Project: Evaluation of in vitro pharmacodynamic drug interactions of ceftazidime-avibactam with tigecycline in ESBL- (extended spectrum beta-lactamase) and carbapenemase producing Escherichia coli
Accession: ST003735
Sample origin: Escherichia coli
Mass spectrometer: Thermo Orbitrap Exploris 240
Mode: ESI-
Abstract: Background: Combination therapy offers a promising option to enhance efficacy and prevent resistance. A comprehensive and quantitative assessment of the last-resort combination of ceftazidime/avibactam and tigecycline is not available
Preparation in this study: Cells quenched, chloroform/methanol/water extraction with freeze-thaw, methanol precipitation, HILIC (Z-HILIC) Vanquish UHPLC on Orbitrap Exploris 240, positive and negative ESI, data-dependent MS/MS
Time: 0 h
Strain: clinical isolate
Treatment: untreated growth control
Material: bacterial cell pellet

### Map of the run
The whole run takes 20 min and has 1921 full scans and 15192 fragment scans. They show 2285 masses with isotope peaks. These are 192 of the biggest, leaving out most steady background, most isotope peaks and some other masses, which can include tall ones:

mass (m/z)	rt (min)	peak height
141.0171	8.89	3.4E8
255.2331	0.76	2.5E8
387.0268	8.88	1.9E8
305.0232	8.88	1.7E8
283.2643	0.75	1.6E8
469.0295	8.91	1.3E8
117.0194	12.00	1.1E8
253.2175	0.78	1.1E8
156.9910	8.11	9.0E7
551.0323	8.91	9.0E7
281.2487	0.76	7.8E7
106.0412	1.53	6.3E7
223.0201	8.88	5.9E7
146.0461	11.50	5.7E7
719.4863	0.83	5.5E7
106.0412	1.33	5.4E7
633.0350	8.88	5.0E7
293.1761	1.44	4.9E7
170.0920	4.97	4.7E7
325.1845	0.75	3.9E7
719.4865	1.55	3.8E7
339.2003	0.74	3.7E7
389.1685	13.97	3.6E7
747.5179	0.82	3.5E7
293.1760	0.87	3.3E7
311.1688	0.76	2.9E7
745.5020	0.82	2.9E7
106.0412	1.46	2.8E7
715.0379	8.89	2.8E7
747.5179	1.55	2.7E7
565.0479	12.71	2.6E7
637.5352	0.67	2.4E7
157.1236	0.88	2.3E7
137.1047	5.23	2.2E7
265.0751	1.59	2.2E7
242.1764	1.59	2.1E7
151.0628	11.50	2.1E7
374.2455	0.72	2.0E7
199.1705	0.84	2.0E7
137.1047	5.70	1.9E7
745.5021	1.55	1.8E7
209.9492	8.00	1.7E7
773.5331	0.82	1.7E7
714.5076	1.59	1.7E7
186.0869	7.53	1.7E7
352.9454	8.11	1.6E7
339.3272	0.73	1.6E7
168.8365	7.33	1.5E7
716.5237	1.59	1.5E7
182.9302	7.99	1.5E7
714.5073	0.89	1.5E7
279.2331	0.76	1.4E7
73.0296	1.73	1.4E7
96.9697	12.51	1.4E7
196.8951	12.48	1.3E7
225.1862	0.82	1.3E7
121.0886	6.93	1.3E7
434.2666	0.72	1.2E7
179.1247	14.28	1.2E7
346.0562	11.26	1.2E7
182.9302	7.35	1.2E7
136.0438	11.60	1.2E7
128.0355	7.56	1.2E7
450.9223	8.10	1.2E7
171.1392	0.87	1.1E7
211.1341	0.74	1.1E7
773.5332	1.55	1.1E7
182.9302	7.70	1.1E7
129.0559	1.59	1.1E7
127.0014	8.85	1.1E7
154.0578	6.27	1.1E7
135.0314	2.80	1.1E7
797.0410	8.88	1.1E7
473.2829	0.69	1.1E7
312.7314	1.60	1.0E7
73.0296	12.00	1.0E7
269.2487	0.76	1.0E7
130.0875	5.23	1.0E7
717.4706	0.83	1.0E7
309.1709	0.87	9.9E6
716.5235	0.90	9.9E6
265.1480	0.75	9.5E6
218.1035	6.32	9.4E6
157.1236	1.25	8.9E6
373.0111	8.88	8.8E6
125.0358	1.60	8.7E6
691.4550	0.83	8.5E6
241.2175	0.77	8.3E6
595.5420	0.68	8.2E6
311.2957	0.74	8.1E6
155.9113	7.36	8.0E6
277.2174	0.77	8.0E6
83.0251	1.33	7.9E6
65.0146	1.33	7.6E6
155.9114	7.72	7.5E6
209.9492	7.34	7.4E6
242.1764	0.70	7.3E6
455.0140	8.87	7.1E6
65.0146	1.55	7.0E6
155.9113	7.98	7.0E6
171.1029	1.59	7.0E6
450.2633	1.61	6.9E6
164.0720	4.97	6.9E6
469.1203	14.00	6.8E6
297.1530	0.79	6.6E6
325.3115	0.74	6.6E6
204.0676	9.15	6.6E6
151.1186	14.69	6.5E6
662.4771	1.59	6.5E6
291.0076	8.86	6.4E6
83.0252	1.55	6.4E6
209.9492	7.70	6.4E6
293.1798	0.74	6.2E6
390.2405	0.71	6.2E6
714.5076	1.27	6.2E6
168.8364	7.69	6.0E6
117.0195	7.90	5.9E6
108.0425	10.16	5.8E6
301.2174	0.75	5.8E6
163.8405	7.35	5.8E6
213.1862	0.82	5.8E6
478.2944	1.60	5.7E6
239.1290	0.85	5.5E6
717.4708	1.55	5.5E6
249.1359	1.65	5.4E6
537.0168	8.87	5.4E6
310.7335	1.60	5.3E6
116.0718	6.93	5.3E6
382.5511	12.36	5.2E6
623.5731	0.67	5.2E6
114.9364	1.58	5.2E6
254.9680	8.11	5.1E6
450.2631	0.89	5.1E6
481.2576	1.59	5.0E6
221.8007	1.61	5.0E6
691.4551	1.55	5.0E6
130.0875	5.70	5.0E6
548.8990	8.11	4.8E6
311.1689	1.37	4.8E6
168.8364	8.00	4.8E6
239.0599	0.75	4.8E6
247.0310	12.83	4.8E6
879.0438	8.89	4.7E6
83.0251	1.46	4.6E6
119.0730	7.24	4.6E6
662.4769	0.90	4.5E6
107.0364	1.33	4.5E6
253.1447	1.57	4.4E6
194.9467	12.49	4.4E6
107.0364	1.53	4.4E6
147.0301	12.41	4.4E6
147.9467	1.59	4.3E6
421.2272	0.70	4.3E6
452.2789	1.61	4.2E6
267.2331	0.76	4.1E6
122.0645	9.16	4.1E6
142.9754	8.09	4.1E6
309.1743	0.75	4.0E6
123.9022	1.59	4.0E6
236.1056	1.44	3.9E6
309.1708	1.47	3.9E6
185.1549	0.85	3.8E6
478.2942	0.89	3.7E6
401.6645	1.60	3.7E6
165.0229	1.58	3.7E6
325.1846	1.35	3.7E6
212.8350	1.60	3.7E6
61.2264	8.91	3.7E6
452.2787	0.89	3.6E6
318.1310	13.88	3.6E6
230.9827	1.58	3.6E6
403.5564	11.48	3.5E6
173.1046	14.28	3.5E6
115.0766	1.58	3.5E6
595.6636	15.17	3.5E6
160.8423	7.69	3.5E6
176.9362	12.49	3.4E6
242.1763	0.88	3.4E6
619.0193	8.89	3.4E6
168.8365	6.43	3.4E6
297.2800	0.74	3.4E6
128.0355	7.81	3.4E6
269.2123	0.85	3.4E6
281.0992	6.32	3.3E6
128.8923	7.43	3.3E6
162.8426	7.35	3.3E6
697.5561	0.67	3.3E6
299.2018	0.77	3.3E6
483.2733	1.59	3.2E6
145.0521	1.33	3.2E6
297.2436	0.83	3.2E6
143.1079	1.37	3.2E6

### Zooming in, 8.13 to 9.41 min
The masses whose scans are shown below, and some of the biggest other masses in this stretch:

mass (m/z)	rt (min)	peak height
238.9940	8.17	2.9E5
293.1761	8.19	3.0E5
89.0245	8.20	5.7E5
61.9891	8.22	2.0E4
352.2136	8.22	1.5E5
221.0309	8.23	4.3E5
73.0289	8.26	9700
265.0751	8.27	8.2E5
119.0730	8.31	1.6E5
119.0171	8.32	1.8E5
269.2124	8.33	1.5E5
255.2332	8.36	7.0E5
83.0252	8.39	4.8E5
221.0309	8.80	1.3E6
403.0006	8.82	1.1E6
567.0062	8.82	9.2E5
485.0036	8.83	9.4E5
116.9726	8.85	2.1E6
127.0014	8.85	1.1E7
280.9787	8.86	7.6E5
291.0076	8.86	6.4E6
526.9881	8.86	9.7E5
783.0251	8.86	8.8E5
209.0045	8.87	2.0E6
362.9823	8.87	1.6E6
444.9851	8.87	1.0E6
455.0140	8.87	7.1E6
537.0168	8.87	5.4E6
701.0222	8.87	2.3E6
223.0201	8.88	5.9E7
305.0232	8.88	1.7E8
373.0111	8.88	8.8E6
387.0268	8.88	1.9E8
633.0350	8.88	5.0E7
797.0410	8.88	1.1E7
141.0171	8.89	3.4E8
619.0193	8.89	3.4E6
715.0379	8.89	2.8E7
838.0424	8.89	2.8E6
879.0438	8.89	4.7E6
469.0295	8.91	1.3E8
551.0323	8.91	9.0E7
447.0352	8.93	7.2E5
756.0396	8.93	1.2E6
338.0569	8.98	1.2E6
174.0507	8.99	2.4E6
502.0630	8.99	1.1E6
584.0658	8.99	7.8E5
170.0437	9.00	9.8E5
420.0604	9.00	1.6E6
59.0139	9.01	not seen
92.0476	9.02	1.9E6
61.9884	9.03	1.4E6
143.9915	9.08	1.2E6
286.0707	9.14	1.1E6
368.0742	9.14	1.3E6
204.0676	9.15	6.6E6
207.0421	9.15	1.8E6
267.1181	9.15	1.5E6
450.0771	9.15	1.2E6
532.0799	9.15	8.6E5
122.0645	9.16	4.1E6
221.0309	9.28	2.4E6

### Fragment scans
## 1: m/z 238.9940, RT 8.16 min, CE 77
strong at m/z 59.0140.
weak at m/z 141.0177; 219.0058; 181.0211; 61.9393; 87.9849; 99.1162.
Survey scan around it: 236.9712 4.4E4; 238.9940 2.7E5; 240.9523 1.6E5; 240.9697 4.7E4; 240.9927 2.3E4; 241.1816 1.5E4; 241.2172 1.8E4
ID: Likely salt cluster ion: C4H9O8PNa-. A better scan would help confirm this.

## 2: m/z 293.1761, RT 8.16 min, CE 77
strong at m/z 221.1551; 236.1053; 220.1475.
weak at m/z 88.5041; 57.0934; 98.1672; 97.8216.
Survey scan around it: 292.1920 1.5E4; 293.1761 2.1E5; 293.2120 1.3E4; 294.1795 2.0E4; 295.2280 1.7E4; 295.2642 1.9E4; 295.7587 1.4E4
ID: C17H25O4-; most likely C17H26O4 as [M-H]-. No structure assigned.
Possible structures for C17H26O4 [M-H]- (probability):
  CC(C)(C)C1=CC(O)(CCC(=O)O)C=C(C(C)(C)C)C1=O (36%)
  CCOC(=O)C1=CC(O)(C(C)(C)C)C(=O)C(C(C)(C)C)=C1 (4%)
  (3,5-ditert-butyl-4-hydroxyphenyl) 3-hydroxypropanoate, CC(C)(C)c1cc(OC(=O)CCO)cc(C(C)(C)C)c1O (4%)
  none of these (56%)
Peak assignments:
  236.1053 = C13H16O4-•
  221.1551 = C14H21O2- loss of C3H4O2
  220.1475 = C14H20O2-•

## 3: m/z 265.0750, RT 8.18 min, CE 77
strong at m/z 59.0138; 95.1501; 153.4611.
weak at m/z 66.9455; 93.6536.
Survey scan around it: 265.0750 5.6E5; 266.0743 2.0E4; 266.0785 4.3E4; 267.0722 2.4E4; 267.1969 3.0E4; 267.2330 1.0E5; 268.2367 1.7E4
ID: Tentative composition C10H17O6S-. A better scan would help confirm this.
Peak assignments:
  59.0138 = C2H3O2-

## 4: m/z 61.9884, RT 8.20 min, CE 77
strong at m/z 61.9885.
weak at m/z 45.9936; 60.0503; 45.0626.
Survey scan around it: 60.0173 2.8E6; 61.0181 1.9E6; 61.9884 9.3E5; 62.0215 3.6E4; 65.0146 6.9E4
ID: Composition NO3-; not identified further. May be an in-source fragment.

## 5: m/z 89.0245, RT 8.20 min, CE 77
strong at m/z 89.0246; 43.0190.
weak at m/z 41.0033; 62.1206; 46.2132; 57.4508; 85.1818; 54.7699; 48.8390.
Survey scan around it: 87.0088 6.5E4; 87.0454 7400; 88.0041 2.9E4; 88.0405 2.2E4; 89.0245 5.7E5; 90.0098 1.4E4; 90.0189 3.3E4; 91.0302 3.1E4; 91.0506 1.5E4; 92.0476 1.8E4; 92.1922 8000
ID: Composition C3H5O3-; not identified further.
Peak assignments:
  89.0246 = C3H5O3- (precursor)
  43.0190 = C2H3O- loss of CH2O2
  41.0033 = C2HO- loss of CH4O2

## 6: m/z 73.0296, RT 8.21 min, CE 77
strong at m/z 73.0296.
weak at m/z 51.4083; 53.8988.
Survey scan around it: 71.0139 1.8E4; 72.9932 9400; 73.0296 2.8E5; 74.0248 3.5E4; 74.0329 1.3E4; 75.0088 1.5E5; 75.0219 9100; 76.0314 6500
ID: Composition C3H5O2-; not identified further. A better scan would help confirm this.

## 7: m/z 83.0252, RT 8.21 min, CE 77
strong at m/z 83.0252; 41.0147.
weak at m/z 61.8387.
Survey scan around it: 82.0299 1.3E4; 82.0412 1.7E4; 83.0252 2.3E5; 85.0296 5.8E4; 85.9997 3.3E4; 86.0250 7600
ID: C3H3N2O-; most likely C3H4N2O as [M-H]-. No structure assigned. A better scan would help confirm this.
Possible structures for C3H4N2O [M-H]- (probability):
  N-cyanoacetamide, CC(=O)NC#N (33%)
  none of these (67%)

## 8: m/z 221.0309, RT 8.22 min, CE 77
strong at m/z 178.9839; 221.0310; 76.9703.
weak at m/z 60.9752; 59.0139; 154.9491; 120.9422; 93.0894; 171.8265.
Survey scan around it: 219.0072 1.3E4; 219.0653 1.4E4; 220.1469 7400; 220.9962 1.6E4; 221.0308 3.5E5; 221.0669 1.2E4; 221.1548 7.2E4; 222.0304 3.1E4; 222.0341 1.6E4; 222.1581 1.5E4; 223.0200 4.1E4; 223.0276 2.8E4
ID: Likely inorganic or metal-containing ion.

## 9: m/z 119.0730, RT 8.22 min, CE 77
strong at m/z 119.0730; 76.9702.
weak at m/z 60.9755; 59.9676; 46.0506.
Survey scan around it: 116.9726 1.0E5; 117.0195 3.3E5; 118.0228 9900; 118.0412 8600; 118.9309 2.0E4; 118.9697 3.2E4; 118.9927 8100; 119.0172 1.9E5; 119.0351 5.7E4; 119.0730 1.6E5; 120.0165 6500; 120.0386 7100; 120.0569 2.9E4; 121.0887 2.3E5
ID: Likely inorganic or metal-containing ion. The spectrum may be mixed.

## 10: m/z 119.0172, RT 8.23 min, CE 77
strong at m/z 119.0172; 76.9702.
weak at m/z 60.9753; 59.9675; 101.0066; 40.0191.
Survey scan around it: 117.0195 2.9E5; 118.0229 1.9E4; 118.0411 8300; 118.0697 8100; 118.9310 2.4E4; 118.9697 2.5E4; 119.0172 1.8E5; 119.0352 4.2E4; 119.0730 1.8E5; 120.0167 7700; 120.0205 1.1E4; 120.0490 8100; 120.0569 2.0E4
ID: Tentative composition C4H7O2S-. The spectrum may be mixed.
Peak assignments:
  119.0172 = C4H7O2S- (precursor)
  101.0066 = C4H5OS- loss of H2O
  76.9702 = CHO2S- loss of C3H6
  60.9753 = CHOS- loss of C3H6O

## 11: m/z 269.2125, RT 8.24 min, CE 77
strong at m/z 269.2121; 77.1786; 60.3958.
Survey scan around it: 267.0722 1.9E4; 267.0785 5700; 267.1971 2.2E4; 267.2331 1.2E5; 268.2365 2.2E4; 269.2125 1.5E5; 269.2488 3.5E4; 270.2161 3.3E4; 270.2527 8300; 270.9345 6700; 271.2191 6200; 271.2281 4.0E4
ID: Tentative composition C16H29O3-. A better scan would help confirm this.

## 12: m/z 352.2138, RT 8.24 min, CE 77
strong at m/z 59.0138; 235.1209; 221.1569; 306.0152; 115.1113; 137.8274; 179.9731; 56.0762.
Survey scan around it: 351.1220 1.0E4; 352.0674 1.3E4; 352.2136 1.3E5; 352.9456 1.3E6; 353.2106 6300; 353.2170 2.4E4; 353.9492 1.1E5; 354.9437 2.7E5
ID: Tentative composition C19H30NO5-. A better scan would help confirm this. Some main peaks are unassigned, so the spectrum may be mixed.

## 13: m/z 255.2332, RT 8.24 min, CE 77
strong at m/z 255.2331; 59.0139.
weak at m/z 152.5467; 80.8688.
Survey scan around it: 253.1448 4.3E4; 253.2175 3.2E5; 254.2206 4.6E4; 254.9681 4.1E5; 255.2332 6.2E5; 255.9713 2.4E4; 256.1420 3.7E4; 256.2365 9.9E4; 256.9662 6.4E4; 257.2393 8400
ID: C16H31O2-; most likely C16H32O2 as [M-H]-. No structure assigned. A better scan would help confirm this.
Possible structures for C16H32O2 [M-H]- (probability):
  Tetradecyl acetate, CCCCCCCCCCCCCCOC(C)=O (19%)
  tetradecan-2-yl acetate, CCCCCCCCCCCCC(C)OC(C)=O (3%)
  none of these (78%)
Peak assignments:
  255.2331 = C16H31O2- (precursor)
  59.0139 = C2H3O2- loss of C14H28

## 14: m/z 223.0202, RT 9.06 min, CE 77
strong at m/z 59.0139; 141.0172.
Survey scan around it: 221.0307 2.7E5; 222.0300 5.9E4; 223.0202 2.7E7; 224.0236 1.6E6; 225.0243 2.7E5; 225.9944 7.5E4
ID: Likely salt cluster ion: C6H9O6Na2-.

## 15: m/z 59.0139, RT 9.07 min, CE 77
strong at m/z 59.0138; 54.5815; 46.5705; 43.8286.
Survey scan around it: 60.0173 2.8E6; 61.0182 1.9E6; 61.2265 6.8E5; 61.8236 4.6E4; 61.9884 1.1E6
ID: Composition C2H3O2-; not identified further. A better scan would help confirm this. Some main peaks are unassigned, so the spectrum may be mixed.

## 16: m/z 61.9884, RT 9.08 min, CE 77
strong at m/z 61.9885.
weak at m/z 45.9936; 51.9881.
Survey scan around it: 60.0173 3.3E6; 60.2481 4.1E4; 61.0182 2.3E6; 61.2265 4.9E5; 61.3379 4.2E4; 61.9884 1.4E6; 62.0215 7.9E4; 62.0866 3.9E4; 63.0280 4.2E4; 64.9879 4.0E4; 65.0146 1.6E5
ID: Composition NO3-; not identified further. May be an in-source fragment.

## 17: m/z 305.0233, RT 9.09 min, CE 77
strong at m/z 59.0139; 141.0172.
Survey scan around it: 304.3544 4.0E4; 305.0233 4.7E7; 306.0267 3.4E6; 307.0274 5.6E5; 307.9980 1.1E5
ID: Likely salt cluster ion: C8H12O8Na3-.

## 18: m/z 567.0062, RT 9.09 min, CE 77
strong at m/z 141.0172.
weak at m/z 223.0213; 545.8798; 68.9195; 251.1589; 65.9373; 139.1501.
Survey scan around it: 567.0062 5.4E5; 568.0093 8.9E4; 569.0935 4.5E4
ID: Likely salt cluster ion: C12H21O16PNa5-. A better scan would help confirm this.

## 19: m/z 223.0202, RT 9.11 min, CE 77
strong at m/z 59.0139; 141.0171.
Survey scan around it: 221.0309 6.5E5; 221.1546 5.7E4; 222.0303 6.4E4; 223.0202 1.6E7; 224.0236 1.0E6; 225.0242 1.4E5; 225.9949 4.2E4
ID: Likely salt cluster ion: C6H9O6Na2-.

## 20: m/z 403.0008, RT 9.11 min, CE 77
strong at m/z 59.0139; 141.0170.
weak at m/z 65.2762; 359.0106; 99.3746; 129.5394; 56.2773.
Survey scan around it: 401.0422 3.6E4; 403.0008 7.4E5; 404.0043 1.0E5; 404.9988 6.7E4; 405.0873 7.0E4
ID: Likely salt cluster ion: C10H15O10Na3K-. A better scan would help confirm this.

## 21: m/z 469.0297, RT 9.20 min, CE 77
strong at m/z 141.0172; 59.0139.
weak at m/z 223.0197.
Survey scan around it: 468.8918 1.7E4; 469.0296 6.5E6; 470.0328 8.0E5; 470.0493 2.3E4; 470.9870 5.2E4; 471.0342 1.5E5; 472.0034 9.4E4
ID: Likely salt cluster ion: C12H18O12Na5-.

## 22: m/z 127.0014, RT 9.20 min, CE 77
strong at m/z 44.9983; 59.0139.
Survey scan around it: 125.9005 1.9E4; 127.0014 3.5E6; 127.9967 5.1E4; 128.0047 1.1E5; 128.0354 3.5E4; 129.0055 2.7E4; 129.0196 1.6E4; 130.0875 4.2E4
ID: Likely salt cluster ion: C3H4O4Na-.

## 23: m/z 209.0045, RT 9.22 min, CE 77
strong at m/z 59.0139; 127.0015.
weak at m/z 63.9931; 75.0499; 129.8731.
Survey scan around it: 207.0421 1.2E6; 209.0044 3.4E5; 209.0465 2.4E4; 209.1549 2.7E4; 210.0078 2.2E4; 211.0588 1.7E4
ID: Likely salt cluster ion: C5H7O6Na2-.

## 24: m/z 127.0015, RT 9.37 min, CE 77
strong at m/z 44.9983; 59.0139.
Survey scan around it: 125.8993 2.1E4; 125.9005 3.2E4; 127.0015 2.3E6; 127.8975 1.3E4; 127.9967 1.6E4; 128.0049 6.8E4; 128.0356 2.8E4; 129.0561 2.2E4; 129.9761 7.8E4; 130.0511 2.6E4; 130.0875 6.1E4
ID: Likely salt cluster ion: C3H4O4Na-. A better scan would help confirm this.

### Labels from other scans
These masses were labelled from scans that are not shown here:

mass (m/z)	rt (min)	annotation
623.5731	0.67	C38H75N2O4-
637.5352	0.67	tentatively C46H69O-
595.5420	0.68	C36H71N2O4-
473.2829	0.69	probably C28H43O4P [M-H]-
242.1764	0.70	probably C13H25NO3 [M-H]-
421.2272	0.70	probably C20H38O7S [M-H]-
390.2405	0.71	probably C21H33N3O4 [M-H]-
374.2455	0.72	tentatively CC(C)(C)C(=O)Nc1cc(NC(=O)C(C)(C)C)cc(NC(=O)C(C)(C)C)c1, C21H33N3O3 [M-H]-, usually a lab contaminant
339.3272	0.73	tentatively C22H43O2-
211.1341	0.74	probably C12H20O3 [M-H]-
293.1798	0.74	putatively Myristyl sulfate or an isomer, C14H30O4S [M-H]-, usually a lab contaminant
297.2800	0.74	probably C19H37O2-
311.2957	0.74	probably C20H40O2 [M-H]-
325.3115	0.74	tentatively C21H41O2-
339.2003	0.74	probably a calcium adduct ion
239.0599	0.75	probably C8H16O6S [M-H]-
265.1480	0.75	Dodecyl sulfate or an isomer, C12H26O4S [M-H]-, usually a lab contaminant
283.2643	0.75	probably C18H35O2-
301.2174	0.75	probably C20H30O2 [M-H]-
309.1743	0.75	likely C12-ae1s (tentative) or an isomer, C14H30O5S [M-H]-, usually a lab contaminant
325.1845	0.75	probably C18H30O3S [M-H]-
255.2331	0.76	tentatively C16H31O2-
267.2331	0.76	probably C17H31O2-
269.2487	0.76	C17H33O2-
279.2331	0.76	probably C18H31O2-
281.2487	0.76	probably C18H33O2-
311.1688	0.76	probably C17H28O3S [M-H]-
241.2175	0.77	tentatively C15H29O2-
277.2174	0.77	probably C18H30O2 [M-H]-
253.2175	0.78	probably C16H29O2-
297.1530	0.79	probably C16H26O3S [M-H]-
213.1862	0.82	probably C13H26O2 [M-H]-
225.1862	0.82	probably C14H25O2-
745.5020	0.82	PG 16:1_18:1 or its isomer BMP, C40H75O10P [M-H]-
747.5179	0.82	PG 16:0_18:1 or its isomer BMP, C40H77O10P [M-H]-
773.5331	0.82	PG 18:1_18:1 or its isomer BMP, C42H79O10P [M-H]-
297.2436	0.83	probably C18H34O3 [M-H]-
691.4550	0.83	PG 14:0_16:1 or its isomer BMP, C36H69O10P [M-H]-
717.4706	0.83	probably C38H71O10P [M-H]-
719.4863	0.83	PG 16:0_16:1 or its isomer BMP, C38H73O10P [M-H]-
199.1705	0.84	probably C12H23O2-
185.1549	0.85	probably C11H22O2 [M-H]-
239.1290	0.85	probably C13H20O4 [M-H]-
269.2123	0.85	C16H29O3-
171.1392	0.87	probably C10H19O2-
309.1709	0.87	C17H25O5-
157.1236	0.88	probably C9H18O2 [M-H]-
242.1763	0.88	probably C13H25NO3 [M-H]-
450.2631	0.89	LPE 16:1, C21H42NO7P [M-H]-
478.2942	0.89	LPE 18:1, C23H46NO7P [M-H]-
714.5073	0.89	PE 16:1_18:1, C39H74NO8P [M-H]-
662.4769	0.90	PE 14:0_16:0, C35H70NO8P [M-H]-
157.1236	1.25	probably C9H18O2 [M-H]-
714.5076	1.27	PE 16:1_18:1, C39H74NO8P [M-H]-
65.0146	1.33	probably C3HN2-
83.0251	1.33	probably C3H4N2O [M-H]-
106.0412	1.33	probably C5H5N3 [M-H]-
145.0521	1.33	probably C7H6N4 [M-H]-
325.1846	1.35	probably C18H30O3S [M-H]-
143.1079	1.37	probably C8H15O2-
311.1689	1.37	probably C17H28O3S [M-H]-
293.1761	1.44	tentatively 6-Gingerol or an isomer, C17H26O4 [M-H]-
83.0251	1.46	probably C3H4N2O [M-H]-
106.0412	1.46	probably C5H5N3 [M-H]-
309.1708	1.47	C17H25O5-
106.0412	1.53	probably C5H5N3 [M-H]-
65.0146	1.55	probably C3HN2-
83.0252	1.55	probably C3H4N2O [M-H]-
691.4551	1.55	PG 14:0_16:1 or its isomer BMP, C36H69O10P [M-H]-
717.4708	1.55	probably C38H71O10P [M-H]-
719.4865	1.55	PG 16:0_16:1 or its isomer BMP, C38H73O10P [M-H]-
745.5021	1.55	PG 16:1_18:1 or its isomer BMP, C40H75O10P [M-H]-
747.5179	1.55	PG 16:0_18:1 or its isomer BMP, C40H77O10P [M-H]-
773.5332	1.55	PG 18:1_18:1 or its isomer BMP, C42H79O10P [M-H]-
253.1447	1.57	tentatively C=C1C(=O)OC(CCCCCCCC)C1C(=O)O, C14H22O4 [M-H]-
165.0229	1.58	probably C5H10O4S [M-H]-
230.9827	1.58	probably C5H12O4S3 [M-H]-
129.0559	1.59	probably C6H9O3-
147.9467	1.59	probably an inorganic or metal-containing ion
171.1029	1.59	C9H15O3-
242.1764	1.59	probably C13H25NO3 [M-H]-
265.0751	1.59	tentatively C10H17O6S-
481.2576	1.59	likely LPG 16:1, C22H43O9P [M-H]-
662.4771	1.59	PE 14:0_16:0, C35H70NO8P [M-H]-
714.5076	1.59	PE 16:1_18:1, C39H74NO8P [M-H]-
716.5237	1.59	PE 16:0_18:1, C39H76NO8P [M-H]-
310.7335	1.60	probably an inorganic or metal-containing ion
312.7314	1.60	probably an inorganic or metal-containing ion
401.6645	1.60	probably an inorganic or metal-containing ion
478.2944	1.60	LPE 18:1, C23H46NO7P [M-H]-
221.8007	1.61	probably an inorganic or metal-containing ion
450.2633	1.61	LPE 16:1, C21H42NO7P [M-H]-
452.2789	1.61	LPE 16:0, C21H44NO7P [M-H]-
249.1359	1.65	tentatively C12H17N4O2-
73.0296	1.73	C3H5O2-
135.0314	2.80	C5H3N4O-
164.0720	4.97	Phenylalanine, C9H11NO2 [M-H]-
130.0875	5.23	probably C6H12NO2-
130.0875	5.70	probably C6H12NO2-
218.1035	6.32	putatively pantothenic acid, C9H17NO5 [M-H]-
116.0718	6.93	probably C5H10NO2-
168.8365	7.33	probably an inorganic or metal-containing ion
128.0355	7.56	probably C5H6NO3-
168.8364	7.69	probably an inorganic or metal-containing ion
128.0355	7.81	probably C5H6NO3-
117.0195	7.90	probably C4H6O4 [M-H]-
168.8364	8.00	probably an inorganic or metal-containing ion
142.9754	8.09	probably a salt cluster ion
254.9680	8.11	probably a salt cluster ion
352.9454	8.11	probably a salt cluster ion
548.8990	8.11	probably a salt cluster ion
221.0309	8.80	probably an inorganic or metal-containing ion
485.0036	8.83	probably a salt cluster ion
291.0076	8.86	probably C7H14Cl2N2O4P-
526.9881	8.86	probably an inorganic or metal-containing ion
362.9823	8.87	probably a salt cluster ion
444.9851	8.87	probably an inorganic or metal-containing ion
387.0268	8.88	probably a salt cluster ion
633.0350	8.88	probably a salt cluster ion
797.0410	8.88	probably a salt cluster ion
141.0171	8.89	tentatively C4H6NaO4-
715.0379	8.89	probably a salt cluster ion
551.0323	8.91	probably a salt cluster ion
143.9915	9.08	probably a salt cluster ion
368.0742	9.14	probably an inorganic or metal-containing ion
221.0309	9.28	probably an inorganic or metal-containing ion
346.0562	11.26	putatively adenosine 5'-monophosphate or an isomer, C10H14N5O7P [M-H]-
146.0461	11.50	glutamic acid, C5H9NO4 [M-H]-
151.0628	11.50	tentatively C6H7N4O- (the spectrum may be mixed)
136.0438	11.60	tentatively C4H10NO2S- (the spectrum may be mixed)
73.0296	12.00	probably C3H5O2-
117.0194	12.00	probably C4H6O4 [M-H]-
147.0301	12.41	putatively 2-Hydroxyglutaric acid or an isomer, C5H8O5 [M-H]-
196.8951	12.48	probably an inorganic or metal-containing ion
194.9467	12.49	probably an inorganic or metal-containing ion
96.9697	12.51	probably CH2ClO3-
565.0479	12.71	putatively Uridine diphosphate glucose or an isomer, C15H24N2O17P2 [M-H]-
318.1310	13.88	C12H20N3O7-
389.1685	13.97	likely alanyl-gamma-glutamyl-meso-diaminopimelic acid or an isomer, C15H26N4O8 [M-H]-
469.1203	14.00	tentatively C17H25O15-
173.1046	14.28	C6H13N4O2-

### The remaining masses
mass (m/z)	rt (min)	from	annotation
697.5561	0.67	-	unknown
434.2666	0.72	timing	probably [M+CH3COO]- of the molecule that gives 374.2455 (C21H33N3O3), usually a lab contaminant
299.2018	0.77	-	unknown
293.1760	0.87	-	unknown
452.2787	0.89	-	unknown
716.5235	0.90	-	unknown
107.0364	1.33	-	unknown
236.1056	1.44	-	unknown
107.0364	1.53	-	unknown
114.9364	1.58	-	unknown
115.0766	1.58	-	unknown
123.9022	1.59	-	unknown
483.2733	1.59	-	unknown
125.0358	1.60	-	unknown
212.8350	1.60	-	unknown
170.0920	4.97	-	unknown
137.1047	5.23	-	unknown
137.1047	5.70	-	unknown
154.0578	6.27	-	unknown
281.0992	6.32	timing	probably [M+NO3]- of the molecule that gives 218.1035 (putatively pantothenic acid)
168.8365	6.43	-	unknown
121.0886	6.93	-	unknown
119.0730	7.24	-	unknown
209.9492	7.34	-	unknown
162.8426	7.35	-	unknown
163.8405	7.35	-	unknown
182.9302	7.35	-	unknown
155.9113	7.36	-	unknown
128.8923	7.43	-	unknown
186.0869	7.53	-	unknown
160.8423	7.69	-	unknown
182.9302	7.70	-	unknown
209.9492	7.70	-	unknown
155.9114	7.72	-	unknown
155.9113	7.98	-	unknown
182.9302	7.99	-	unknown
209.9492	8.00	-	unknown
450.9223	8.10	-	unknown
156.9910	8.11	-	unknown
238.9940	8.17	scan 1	probably a salt cluster ion
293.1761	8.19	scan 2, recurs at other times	probably C17H26O4 [M-H]- (perhaps background, or a peak's tail)
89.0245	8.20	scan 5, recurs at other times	C3H5O3- (perhaps background, or a peak's tail)
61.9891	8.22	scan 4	probably NO3-
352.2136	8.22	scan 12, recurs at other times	tentatively C19H30NO5- (the spectrum may be mixed) (perhaps background, or a peak's tail)
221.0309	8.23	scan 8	probably an inorganic or metal-containing ion
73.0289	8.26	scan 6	probably C3H5O2-
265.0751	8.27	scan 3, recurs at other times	tentatively C10H17O6S- (perhaps background, or a peak's tail)
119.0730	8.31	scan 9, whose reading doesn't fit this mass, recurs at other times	unknown (perhaps background, or a peak's tail)
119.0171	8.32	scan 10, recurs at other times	tentatively C4H7O2S- (the spectrum may be mixed) (perhaps background, or a peak's tail)
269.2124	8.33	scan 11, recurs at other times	tentatively C16H29O3- (perhaps background, or a peak's tail)
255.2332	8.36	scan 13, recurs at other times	probably C16H32O2 [M-H]- (perhaps background, or a peak's tail)
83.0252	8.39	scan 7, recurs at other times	probably C3H4N2O [M-H]- (perhaps background, or a peak's tail)
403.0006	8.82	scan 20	probably a salt cluster ion
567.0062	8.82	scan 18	probably a salt cluster ion
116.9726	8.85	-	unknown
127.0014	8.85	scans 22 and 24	probably a salt cluster ion
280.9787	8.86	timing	probably [M+Cl]- of the molecule that gives 291.0076 (C6H13Cl2N2O2P)
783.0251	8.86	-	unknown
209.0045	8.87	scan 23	probably a salt cluster ion
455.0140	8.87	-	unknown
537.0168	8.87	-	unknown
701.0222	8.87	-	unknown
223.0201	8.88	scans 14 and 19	probably a salt cluster ion
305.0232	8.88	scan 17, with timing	probably [M+CH3COO]- of the molecule that gives 291.0076 (C6H13Cl2N2O2P)
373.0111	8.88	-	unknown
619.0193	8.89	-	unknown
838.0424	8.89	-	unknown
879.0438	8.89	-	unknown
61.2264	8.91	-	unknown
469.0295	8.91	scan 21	probably a salt cluster ion
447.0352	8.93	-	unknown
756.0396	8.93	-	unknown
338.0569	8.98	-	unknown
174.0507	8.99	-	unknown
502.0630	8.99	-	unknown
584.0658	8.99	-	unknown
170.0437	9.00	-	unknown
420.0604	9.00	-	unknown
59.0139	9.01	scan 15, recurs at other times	probably C2H3O2- (the spectrum may be mixed) (not in the survey scan, so doubtful) (perhaps background, or a peak's tail)
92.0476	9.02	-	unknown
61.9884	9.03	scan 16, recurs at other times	probably NO3- (perhaps background, or a peak's tail)
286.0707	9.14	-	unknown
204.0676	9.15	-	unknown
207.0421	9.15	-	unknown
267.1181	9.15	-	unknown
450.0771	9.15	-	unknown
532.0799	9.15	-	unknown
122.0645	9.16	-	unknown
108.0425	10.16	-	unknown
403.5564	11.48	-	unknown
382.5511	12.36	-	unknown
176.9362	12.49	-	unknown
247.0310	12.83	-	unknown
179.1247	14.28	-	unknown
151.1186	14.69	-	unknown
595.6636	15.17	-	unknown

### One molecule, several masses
- At 0.72 min, 2 masses probably come from one molecule, tentatively CC(C)(C)C(=O)Nc1cc(NC(=O)C(C)(C)C)cc(NC(=O)C(C)(C)C)c1 (C21H33N3O3), usually a lab contaminant: 374.2455 [M-H]- and 434.2666 [M+CH3COO]-.
- At 6.32 min, 2 masses probably come from one molecule, putatively pantothenic acid (C9H17NO5): 218.1035 [M-H]- and 281.0992 [M+NO3]-.
- At 8.86 min, 3 masses probably come from one molecule, C6H13Cl2N2O2P: 291.0076 [M+HCOO]-, 305.0232 [M+CH3COO]- and 280.9787 [M+Cl]-.